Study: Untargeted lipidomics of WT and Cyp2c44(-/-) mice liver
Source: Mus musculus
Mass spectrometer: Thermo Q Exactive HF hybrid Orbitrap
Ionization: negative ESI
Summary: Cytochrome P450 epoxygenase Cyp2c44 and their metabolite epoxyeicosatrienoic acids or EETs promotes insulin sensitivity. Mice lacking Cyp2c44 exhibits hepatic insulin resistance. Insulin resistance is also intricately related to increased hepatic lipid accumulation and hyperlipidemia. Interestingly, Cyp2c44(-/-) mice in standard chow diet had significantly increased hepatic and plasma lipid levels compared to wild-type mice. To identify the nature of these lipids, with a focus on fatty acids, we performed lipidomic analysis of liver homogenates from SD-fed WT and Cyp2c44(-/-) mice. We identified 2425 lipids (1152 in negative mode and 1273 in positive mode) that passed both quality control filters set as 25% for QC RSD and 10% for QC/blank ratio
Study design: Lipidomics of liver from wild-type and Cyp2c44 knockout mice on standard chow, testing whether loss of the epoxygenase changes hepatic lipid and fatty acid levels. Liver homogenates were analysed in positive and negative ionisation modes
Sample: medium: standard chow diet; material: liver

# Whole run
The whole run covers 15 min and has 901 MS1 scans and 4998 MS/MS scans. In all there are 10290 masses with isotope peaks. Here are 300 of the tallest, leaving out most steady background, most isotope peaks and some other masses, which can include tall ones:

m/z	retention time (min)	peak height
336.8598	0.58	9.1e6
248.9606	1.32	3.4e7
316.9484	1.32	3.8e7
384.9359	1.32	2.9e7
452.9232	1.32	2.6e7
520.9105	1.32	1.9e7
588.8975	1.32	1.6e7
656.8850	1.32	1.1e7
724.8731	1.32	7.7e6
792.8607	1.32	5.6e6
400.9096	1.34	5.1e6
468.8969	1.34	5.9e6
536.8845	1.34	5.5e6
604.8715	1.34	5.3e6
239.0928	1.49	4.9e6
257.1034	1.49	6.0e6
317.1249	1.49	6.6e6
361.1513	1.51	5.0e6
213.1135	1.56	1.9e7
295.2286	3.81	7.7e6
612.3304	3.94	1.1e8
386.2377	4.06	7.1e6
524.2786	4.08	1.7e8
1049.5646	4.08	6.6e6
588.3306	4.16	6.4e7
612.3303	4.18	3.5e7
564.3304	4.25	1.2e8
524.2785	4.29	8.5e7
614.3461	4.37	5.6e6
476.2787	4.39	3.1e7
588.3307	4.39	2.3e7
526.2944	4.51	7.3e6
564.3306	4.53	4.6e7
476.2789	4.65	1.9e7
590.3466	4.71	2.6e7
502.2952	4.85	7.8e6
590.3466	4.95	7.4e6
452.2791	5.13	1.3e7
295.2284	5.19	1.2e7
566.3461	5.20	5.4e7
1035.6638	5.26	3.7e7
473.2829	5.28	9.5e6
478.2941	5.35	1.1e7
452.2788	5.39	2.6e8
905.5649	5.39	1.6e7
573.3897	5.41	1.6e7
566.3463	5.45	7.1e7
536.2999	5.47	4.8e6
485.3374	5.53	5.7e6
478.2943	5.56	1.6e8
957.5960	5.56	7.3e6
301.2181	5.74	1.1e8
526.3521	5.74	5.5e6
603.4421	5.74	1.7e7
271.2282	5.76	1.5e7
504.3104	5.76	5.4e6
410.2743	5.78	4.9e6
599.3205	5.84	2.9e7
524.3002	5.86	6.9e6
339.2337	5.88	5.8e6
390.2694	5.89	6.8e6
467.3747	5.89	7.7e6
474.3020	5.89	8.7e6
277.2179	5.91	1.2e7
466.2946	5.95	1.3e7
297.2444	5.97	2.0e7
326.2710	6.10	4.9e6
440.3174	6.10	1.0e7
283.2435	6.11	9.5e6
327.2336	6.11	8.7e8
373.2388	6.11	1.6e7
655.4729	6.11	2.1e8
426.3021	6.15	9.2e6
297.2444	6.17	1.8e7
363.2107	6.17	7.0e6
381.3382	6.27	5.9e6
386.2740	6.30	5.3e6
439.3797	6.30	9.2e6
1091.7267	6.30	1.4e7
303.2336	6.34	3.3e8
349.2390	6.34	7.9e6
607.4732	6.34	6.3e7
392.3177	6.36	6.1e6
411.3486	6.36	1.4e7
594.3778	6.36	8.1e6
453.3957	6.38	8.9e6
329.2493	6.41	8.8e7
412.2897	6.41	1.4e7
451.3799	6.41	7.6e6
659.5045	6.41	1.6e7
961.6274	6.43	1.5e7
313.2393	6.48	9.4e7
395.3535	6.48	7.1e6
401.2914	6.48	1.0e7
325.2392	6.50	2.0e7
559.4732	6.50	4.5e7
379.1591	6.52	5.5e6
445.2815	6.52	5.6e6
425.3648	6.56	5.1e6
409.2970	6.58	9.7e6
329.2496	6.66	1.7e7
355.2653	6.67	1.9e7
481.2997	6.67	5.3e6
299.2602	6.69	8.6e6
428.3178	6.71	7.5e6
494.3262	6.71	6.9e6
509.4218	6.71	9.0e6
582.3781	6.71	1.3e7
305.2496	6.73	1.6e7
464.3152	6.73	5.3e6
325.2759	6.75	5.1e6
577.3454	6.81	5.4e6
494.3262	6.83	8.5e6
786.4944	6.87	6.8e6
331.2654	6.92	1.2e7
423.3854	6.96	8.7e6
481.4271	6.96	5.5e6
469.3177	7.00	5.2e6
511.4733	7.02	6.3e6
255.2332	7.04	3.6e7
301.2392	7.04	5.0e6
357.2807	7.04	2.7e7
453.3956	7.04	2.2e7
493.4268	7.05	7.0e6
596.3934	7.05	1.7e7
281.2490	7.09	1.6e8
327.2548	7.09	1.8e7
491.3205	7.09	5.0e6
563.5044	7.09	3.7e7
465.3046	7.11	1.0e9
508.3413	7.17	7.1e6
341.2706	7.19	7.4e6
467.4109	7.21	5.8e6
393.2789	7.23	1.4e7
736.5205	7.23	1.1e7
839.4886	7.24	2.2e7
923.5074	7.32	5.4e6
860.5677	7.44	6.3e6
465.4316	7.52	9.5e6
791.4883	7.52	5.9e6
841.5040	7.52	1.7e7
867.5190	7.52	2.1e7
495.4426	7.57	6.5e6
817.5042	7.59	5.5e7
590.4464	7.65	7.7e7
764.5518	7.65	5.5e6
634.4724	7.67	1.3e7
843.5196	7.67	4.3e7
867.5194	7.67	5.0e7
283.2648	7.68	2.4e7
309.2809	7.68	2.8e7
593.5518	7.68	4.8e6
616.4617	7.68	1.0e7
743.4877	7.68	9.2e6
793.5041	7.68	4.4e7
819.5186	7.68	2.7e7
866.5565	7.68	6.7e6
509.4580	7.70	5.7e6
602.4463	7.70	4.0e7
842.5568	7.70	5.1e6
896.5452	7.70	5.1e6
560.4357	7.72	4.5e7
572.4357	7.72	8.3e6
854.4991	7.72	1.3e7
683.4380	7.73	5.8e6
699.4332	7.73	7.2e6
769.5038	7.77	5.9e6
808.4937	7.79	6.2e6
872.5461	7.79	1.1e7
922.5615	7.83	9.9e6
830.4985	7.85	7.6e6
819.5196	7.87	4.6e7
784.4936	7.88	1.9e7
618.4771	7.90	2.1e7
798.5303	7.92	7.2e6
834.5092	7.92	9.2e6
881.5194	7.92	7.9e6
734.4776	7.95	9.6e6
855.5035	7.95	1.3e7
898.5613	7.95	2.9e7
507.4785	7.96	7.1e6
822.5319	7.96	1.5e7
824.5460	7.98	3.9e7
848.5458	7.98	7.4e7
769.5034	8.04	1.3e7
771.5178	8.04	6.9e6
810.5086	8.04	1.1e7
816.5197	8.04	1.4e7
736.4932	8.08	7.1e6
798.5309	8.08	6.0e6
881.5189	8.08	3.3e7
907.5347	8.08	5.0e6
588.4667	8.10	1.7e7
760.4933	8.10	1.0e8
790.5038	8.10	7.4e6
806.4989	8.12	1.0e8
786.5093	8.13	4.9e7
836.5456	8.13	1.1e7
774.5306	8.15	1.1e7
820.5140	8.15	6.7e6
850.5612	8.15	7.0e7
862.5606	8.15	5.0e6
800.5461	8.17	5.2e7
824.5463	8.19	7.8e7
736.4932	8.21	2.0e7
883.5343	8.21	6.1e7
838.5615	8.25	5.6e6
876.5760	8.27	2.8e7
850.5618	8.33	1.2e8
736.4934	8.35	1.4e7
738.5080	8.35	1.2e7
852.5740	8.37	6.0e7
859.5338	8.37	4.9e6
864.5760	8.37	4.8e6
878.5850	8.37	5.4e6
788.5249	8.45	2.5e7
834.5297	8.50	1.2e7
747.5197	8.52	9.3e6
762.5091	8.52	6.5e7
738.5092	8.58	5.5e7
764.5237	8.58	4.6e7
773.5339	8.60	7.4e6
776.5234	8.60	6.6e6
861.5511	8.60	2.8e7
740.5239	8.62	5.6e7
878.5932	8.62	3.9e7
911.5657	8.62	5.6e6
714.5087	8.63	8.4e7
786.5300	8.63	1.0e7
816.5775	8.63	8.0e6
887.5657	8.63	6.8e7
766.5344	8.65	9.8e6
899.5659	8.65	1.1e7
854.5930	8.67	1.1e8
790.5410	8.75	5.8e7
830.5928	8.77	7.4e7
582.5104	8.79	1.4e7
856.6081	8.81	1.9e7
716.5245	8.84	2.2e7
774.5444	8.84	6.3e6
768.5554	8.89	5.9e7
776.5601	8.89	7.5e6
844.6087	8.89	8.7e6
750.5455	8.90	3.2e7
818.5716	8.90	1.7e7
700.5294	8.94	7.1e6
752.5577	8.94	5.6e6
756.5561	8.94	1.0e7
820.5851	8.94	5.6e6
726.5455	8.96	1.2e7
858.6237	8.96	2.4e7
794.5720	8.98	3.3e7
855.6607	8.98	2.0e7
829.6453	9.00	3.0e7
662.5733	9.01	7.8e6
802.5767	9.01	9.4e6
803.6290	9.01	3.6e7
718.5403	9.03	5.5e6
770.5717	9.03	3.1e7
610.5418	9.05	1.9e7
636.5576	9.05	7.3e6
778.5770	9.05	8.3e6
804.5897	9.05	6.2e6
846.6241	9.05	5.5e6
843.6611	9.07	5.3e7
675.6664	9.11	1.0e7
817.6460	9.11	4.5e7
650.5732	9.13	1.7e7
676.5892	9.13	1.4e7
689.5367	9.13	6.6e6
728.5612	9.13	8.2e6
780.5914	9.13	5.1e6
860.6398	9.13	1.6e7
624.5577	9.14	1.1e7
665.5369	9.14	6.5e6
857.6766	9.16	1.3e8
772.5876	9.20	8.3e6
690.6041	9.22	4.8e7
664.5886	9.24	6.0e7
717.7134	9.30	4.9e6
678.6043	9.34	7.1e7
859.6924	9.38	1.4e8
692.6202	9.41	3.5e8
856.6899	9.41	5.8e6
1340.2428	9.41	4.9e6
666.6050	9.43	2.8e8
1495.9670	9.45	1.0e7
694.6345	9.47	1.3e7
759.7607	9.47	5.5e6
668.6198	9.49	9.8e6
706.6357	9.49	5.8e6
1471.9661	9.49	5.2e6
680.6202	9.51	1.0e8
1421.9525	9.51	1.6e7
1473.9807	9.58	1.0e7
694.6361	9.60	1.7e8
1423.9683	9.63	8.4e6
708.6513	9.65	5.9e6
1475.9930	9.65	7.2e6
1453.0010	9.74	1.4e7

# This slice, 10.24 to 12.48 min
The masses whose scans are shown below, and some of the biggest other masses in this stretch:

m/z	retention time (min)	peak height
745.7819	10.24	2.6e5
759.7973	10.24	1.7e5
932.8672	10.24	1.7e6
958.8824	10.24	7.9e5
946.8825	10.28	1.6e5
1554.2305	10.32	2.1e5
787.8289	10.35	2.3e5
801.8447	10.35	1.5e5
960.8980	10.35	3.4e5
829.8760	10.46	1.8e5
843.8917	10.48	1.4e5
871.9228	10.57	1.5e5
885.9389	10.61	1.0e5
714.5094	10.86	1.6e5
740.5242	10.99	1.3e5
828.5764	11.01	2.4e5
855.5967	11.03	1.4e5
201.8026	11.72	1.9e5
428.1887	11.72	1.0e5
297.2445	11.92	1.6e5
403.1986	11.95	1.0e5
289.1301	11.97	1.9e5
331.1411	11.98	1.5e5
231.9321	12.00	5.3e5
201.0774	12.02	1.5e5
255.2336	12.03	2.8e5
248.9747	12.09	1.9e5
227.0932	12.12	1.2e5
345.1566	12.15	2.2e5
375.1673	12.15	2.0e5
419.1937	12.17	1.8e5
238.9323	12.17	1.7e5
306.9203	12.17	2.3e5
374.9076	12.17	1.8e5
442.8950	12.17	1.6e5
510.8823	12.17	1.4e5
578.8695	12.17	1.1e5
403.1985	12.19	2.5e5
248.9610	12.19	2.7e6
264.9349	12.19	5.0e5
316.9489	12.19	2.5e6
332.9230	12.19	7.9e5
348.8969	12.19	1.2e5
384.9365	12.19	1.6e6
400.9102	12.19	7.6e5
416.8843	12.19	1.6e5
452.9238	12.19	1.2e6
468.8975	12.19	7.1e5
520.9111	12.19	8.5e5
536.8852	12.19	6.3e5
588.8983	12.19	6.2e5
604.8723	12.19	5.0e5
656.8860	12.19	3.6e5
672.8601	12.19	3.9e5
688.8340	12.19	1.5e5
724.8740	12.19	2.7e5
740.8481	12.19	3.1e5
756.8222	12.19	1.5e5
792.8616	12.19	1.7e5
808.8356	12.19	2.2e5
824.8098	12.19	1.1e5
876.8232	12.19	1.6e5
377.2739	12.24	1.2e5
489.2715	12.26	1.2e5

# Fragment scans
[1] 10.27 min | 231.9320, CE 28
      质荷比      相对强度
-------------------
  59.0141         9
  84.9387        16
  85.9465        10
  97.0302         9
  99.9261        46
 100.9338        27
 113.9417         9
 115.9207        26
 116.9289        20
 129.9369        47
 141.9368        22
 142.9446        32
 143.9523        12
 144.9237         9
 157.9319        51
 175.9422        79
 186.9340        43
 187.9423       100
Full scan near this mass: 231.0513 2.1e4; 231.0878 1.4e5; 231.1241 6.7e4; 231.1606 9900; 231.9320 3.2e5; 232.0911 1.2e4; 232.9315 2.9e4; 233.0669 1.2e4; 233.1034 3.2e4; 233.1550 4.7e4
Likely inorganic or metal-containing ion.

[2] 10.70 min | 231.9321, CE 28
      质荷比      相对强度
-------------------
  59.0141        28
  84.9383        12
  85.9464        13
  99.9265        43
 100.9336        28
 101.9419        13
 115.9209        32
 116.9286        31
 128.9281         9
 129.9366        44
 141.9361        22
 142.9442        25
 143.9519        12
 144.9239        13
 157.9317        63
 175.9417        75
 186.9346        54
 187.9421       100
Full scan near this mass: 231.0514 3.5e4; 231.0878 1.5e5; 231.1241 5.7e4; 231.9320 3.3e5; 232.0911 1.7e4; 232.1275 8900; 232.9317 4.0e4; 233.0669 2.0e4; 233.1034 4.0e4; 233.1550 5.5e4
Likely inorganic or metal-containing ion.

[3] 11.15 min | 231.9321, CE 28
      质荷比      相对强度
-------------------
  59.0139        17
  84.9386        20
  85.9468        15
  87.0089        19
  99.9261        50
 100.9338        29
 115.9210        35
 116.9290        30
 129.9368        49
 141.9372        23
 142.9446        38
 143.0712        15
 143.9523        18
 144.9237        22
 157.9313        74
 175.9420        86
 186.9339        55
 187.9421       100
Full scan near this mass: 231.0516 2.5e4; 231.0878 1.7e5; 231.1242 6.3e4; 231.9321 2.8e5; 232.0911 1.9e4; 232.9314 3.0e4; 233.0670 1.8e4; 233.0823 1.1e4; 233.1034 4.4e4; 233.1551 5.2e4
Likely inorganic or metal-containing ion.

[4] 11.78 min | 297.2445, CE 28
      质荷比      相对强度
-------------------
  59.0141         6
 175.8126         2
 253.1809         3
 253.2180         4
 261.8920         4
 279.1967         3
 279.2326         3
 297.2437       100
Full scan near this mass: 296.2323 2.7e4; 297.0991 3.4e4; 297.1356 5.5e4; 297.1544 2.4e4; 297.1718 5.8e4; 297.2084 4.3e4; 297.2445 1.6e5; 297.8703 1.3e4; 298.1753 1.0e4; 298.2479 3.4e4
Best ion formula, uncertain: C18H33O3-. The spectrum may be mixed.
Peak formulas, by exact mass: m/z 297.2437 C18H33O3- precursor | m/z 279.2326 C18H31O2- loss of H2O | m/z 253.2180 C16H29O2- loss of C2H4O | m/z 253.1809 C15H25O3- loss of C3H8 | m/z 59.0141 C2H3O2-

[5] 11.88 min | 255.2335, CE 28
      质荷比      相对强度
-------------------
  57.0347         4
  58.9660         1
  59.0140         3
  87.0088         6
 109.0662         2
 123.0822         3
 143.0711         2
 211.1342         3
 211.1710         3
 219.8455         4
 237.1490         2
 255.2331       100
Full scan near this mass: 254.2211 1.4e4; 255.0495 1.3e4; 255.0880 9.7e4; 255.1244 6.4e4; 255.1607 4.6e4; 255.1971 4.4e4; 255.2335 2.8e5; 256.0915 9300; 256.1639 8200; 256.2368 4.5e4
Ion C16H31O2-, likely [M-H]- of C16H32O2; structure open.

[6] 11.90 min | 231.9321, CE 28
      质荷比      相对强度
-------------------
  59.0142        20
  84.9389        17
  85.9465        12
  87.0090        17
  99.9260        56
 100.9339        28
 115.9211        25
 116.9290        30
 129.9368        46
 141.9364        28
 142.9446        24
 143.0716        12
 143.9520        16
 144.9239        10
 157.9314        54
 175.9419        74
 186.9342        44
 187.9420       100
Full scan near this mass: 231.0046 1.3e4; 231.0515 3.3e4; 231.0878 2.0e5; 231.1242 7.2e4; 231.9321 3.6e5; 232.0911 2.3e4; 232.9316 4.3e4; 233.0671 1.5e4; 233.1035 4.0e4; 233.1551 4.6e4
Likely inorganic or metal-containing ion.

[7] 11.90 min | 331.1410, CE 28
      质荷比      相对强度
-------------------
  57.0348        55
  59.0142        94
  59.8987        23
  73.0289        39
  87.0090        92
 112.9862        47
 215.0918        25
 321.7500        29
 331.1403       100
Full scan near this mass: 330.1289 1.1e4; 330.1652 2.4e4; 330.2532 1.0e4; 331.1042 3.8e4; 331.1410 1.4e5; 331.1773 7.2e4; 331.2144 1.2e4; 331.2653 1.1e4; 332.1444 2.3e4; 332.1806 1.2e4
Best ion formula, uncertain: C15H23O8-. This scan alone may not settle the call. The spectrum may be mixed.
Peak formulas, by exact mass: m/z 331.1403 C15H23O8- precursor | m/z 87.0090 C3H3O3- | m/z 73.0289 C3H5O2- | m/z 59.0142 C2H3O2- | m/z 57.0348 C3H5O-

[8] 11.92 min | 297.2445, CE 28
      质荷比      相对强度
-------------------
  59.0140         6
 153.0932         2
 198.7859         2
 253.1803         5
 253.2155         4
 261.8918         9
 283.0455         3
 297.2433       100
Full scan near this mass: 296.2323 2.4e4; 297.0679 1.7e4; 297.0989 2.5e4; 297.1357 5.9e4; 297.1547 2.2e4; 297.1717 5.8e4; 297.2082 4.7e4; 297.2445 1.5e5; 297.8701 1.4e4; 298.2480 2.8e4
Best ion formula, uncertain: C18H33O3-. This scan alone may not settle the call. The spectrum may be mixed.

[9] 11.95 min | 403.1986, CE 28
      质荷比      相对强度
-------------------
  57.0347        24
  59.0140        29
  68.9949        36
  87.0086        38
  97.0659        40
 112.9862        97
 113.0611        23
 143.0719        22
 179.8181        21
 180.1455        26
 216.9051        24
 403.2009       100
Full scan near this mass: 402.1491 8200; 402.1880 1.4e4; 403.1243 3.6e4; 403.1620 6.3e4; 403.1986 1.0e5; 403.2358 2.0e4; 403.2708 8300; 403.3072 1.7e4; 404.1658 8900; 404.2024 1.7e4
Small ions: 143.0719 C7H11O3-, 113.0611 C6H9O2-, 97.0659 C6H9O-, 87.0086 C3H3O3-, 59.0140 C2H3O2-, 57.0347 C3H5O-. The spectrum may be mixed.

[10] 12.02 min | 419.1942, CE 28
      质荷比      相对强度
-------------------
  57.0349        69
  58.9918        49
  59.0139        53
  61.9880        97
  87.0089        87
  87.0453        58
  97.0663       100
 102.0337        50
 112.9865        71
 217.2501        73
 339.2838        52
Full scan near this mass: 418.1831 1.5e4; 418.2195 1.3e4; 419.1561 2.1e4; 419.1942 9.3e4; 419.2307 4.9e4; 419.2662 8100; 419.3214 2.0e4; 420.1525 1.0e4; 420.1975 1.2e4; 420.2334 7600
Best ion formula, uncertain: C19H31O10-. This scan alone may not settle the call. The spectrum may be mixed.

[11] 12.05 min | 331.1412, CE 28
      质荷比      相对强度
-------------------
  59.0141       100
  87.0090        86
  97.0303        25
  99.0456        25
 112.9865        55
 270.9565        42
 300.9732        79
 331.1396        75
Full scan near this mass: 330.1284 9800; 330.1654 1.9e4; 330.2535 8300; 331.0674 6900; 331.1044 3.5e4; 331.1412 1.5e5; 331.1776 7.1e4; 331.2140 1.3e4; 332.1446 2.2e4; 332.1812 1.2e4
Best ion formula, uncertain: C15H23O8-. This ion alone may not settle the call. The spectrum may be mixed.
Peak formulas, by exact mass: m/z 331.1396 C15H23O8- precursor | m/z 99.0456 C5H7O2- | m/z 97.0303 C5H5O2- | m/z 87.0090 C3H3O3- | m/z 59.0141 C2H3O2-

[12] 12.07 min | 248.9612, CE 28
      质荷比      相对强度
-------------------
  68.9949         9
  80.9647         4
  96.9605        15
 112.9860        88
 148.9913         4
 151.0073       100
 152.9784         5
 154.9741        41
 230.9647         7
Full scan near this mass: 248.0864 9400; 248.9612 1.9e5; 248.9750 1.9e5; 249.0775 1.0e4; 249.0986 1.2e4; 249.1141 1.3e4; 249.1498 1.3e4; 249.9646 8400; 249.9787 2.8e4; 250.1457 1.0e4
Likely inorganic or metal-containing ion. The spectrum may be mixed.

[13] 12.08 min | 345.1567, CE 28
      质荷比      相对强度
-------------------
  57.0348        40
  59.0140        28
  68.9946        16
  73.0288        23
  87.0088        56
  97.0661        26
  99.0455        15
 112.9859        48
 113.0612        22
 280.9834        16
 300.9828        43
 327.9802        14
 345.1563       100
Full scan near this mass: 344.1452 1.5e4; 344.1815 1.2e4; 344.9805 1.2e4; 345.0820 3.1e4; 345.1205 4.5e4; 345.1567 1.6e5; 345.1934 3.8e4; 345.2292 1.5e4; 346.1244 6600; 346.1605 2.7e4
Best ion formula, uncertain: C16H25O8-. This scan alone may not settle the call.
Peak formulas, by exact mass: m/z 345.1563 C16H25O8- precursor | m/z 113.0612 C6H9O2- | m/z 99.0455 C5H7O2- | m/z 97.0661 C6H9O- | m/z 87.0088 C3H3O3- | m/z 73.0288 C3H5O2- | m/z 59.0140 C2H3O2- | m/z 57.0348 C3H5O-

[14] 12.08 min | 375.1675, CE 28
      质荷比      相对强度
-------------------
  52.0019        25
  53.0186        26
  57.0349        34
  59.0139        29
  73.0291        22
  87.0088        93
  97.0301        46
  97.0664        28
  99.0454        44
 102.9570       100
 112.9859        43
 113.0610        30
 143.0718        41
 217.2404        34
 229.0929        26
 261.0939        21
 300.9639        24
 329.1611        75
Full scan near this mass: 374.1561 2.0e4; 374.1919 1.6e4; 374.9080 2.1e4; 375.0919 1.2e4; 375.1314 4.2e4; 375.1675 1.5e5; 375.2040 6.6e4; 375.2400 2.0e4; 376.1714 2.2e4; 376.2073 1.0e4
Best ion formula, uncertain: C17H27O9-. This ion alone may not settle the call. The spectrum may be mixed.
Peak formulas, by exact mass: m/z 329.1611 C16H25O7- loss of CH2O2 | m/z 229.0929 C7H17O8- | m/z 143.0718 C7H11O3- | m/z 113.0610 C6H9O2- | m/z 99.0454 C5H7O2- | m/z 97.0664 C6H9O- | m/z 97.0301 C5H5O2- | m/z 87.0088 C3H3O3- | m/z 73.0291 C3H5O2- | m/z 59.0139 C2H3O2- | m/z 57.0349 C3H5O-

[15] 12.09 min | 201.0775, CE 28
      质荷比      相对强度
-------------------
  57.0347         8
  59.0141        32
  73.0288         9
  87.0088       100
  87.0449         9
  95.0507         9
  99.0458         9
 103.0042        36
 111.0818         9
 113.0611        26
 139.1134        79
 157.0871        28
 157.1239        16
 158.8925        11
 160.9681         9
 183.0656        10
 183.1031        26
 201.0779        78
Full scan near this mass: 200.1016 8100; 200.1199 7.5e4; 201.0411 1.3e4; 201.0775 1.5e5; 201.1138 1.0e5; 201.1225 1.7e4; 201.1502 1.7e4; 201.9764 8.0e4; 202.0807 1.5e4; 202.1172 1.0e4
Ion C9H13O5-, likely [M-H]- of C9H14O5; structure open. The spectrum may be mixed.
Peak formulas, by exact mass: m/z 201.0779 C9H13O5- precursor | m/z 183.0656 C9H11O4- loss of H2O | m/z 157.0871 C8H13O3- loss of CO2 | m/z 113.0611 C6H9O2- loss of C3H4O3 | m/z 111.0818 C7H11O- loss of C2H2O4 | m/z 103.0042 C3H3O4- loss of C6H10O | m/z 99.0458 C5H7O2- | m/z 95.0507 C6H7O- | m/z 87.0449 C4H7O2- | m/z 87.0088 C3H3O3- | m/z 73.0288 C3H5O2- | m/z 59.0141 C2H3O2- | m/z 57.0347 C3H5O-

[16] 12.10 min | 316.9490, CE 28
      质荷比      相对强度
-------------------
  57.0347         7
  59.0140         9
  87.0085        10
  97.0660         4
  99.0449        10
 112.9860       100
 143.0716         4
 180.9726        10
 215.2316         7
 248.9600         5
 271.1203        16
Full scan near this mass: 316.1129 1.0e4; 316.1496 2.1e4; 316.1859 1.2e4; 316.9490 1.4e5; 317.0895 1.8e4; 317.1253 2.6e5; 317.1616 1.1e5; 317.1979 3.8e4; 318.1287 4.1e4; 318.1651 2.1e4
Probably not a sample metabolite as such: salt cluster ion, C5HO6F6Na2-. The spectrum may be mixed.

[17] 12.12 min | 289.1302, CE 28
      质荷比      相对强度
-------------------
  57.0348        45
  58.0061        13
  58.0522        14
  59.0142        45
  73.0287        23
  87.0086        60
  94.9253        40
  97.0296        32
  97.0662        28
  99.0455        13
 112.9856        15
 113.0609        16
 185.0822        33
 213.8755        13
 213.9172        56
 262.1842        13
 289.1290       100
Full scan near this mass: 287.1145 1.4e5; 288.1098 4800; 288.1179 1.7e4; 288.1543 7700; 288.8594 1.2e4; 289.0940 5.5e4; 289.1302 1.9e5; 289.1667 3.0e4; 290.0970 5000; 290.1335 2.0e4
Best ion formula, uncertain: C13H21O7-.
Peak formulas, by exact mass: m/z 289.1290 C13H21O7- precursor | m/z 185.0822 C9H13O4- | m/z 113.0609 C6H9O2- | m/z 99.0455 C5H7O2- | m/z 97.0662 C6H9O- | m/z 97.0296 C5H5O2- | m/z 87.0086 C3H3O3- | m/z 73.0287 C3H5O2- | m/z 59.0142 C2H3O2- | m/z 57.0348 C3H5O-

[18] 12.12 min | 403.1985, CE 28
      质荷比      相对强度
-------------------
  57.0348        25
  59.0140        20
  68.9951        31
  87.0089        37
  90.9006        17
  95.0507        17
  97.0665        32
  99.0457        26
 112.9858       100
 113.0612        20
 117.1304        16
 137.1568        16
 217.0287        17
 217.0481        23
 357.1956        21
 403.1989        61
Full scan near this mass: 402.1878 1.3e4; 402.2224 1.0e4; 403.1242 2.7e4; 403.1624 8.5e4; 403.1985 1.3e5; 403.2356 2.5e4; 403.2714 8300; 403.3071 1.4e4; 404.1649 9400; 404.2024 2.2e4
Best ion formula, uncertain: C19H31O9-. The call may need more than this one scan. The spectrum may be mixed.

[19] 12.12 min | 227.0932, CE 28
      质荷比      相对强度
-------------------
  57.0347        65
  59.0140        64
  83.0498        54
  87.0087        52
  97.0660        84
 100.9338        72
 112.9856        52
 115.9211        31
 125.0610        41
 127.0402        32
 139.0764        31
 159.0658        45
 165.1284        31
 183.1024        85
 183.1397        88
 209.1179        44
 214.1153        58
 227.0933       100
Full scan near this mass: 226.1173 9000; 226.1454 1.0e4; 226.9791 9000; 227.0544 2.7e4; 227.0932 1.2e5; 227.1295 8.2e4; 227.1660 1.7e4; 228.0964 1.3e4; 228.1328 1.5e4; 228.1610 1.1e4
Best ion formula, uncertain: C11H15O5-. The spectrum may be mixed.
Peak formulas, by exact mass: m/z 227.0933 C11H15O5- precursor | m/z 183.1024 C10H15O3- loss of CO2 | m/z 159.0658 C7H11O4- loss of C4H4O | m/z 139.0764 C8H11O2- loss of C3H4O3 | m/z 127.0402 C6H7O3- | m/z 125.0610 C7H9O2- | m/z 97.0660 C6H9O- | m/z 87.0087 C3H3O3- | m/z 83.0498 C5H7O- | m/z 59.0140 C2H3O2- | m/z 57.0347 C3H5O-

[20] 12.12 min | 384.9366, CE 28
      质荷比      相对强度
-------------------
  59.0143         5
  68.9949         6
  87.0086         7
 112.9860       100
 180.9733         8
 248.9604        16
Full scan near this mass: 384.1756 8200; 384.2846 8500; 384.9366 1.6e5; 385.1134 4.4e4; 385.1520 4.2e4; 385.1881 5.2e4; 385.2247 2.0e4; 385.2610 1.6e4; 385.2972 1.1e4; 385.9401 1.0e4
Probably not a sample metabolite as such: salt cluster ion, C6O6F9Na2-. The spectrum may be mixed.

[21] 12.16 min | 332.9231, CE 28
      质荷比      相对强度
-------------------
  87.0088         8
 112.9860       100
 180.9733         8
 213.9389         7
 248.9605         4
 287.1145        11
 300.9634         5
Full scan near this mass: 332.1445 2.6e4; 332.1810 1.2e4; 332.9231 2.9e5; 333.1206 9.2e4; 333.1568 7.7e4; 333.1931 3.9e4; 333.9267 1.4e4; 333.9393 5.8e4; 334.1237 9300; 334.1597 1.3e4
Likely inorganic or metal-containing ion.

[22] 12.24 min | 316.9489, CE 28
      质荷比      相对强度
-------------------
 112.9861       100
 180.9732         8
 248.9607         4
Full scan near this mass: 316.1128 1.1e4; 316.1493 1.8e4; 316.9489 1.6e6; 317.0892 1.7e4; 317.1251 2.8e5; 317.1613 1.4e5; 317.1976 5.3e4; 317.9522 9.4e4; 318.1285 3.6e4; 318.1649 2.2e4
Probably not a sample metabolite as such: salt cluster ion, C5HO6F6Na2-.

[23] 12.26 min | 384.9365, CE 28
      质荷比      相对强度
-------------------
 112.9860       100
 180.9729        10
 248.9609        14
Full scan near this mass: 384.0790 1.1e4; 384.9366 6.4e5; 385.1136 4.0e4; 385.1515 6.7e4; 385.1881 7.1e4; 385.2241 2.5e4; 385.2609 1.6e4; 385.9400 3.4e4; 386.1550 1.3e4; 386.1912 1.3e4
Probably not a sample metabolite as such: salt cluster ion, C6O6F9Na2-.

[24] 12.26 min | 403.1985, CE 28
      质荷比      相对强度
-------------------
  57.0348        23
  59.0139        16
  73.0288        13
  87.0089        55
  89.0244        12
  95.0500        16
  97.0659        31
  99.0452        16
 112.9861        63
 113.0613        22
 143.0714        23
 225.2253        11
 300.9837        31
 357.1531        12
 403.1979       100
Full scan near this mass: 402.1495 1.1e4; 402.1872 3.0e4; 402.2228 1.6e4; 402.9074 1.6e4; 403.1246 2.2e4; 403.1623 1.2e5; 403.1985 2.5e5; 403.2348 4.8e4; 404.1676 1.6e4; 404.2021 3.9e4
Best ion formula, uncertain: C19H31O9-. The call may need more than this one scan.
Peak formulas, by exact mass: m/z 403.1979 C19H31O9- precursor | m/z 143.0714 C7H11O3- | m/z 113.0613 C6H9O2- | m/z 99.0452 C5H7O2- | m/z 97.0659 C6H9O- | m/z 95.0500 C6H7O- | m/z 89.0244 C3H5O3- | m/z 87.0089 C3H3O3- | m/z 73.0288 C3H5O2- | m/z 59.0139 C2H3O2- | m/z 57.0348 C3H5O-

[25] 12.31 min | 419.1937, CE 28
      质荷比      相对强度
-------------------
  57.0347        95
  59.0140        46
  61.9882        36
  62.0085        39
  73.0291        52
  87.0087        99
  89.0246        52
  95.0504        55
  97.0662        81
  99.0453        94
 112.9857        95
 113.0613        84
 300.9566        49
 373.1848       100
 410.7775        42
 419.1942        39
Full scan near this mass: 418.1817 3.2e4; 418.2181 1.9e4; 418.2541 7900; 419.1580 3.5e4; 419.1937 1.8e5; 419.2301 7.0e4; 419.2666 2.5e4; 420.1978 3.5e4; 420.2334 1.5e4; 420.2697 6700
Best ion formula, uncertain: C19H31O10-. This scan alone may not settle the call.
Peak formulas, by exact mass: m/z 419.1942 C19H31O10- precursor | m/z 113.0613 C6H9O2- | m/z 99.0453 C5H7O2- | m/z 97.0662 C6H9O- | m/z 95.0504 C6H7O- | m/z 89.0246 C3H5O3- | m/z 87.0087 C3H3O3- | m/z 73.0291 C3H5O2- | m/z 59.0140 C2H3O2- | m/z 57.0347 C3H5O-

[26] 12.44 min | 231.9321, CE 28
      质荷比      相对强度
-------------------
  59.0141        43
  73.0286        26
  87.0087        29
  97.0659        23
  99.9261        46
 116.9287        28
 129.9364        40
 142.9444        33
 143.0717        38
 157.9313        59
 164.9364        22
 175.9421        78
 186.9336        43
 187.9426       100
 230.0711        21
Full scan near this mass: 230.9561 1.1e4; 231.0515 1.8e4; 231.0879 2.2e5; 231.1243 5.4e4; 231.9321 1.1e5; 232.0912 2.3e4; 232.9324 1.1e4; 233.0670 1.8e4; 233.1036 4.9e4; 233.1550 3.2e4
Likely inorganic or metal-containing ion.

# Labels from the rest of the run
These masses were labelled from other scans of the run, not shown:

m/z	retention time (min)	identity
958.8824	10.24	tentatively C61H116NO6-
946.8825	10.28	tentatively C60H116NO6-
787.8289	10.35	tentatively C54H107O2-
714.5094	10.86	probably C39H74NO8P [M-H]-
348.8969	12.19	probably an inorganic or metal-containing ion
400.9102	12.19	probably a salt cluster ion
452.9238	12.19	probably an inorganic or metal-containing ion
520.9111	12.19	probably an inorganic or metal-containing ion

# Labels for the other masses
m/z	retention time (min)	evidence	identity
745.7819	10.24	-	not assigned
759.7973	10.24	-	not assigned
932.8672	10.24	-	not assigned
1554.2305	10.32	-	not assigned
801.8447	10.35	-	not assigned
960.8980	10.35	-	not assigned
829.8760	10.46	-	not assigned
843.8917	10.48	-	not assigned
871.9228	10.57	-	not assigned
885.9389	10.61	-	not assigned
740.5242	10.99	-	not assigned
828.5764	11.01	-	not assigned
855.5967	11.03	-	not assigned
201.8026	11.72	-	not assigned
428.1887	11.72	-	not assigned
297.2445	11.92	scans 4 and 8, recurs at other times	tentatively C18H33O3- (the spectrum may be mixed) (perhaps background, or a peak's tail)
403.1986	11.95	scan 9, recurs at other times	not assigned (perhaps background, or a peak's tail)
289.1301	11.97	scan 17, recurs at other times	tentatively C13H21O7- (perhaps background, or a peak's tail)
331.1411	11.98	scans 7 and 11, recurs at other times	tentatively C15H23O8- (the spectrum may be mixed) (perhaps background, or a peak's tail)
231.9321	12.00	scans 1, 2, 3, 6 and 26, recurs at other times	probably an inorganic or metal-containing ion (perhaps background, or a peak's tail)
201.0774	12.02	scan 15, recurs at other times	probably C9H14O5 [M-H]- (the spectrum may be mixed) (perhaps background, or a peak's tail)
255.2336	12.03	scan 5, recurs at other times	probably C16H32O2 [M-H]- (perhaps background, or a peak's tail)
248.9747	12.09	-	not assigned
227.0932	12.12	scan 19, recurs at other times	tentatively C11H15O5- (the spectrum may be mixed) (perhaps background, or a peak's tail)
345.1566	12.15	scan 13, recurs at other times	tentatively C16H25O8- (perhaps background, or a peak's tail)
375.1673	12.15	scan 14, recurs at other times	tentatively C17H27O9- (the spectrum may be mixed) (perhaps background, or a peak's tail)
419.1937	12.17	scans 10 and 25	tentatively C19H31O10- (the spectrum may be mixed)
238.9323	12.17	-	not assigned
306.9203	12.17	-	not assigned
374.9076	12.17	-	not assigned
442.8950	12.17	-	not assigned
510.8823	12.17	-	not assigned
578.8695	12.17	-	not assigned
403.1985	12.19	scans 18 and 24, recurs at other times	tentatively C19H31O9- (the spectrum may be mixed) (perhaps background, or a peak's tail)
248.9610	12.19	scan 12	probably an inorganic or metal-containing ion
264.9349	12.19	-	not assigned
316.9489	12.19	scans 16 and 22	probably a salt cluster ion
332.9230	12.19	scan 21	probably an inorganic or metal-containing ion
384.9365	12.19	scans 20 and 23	probably a salt cluster ion
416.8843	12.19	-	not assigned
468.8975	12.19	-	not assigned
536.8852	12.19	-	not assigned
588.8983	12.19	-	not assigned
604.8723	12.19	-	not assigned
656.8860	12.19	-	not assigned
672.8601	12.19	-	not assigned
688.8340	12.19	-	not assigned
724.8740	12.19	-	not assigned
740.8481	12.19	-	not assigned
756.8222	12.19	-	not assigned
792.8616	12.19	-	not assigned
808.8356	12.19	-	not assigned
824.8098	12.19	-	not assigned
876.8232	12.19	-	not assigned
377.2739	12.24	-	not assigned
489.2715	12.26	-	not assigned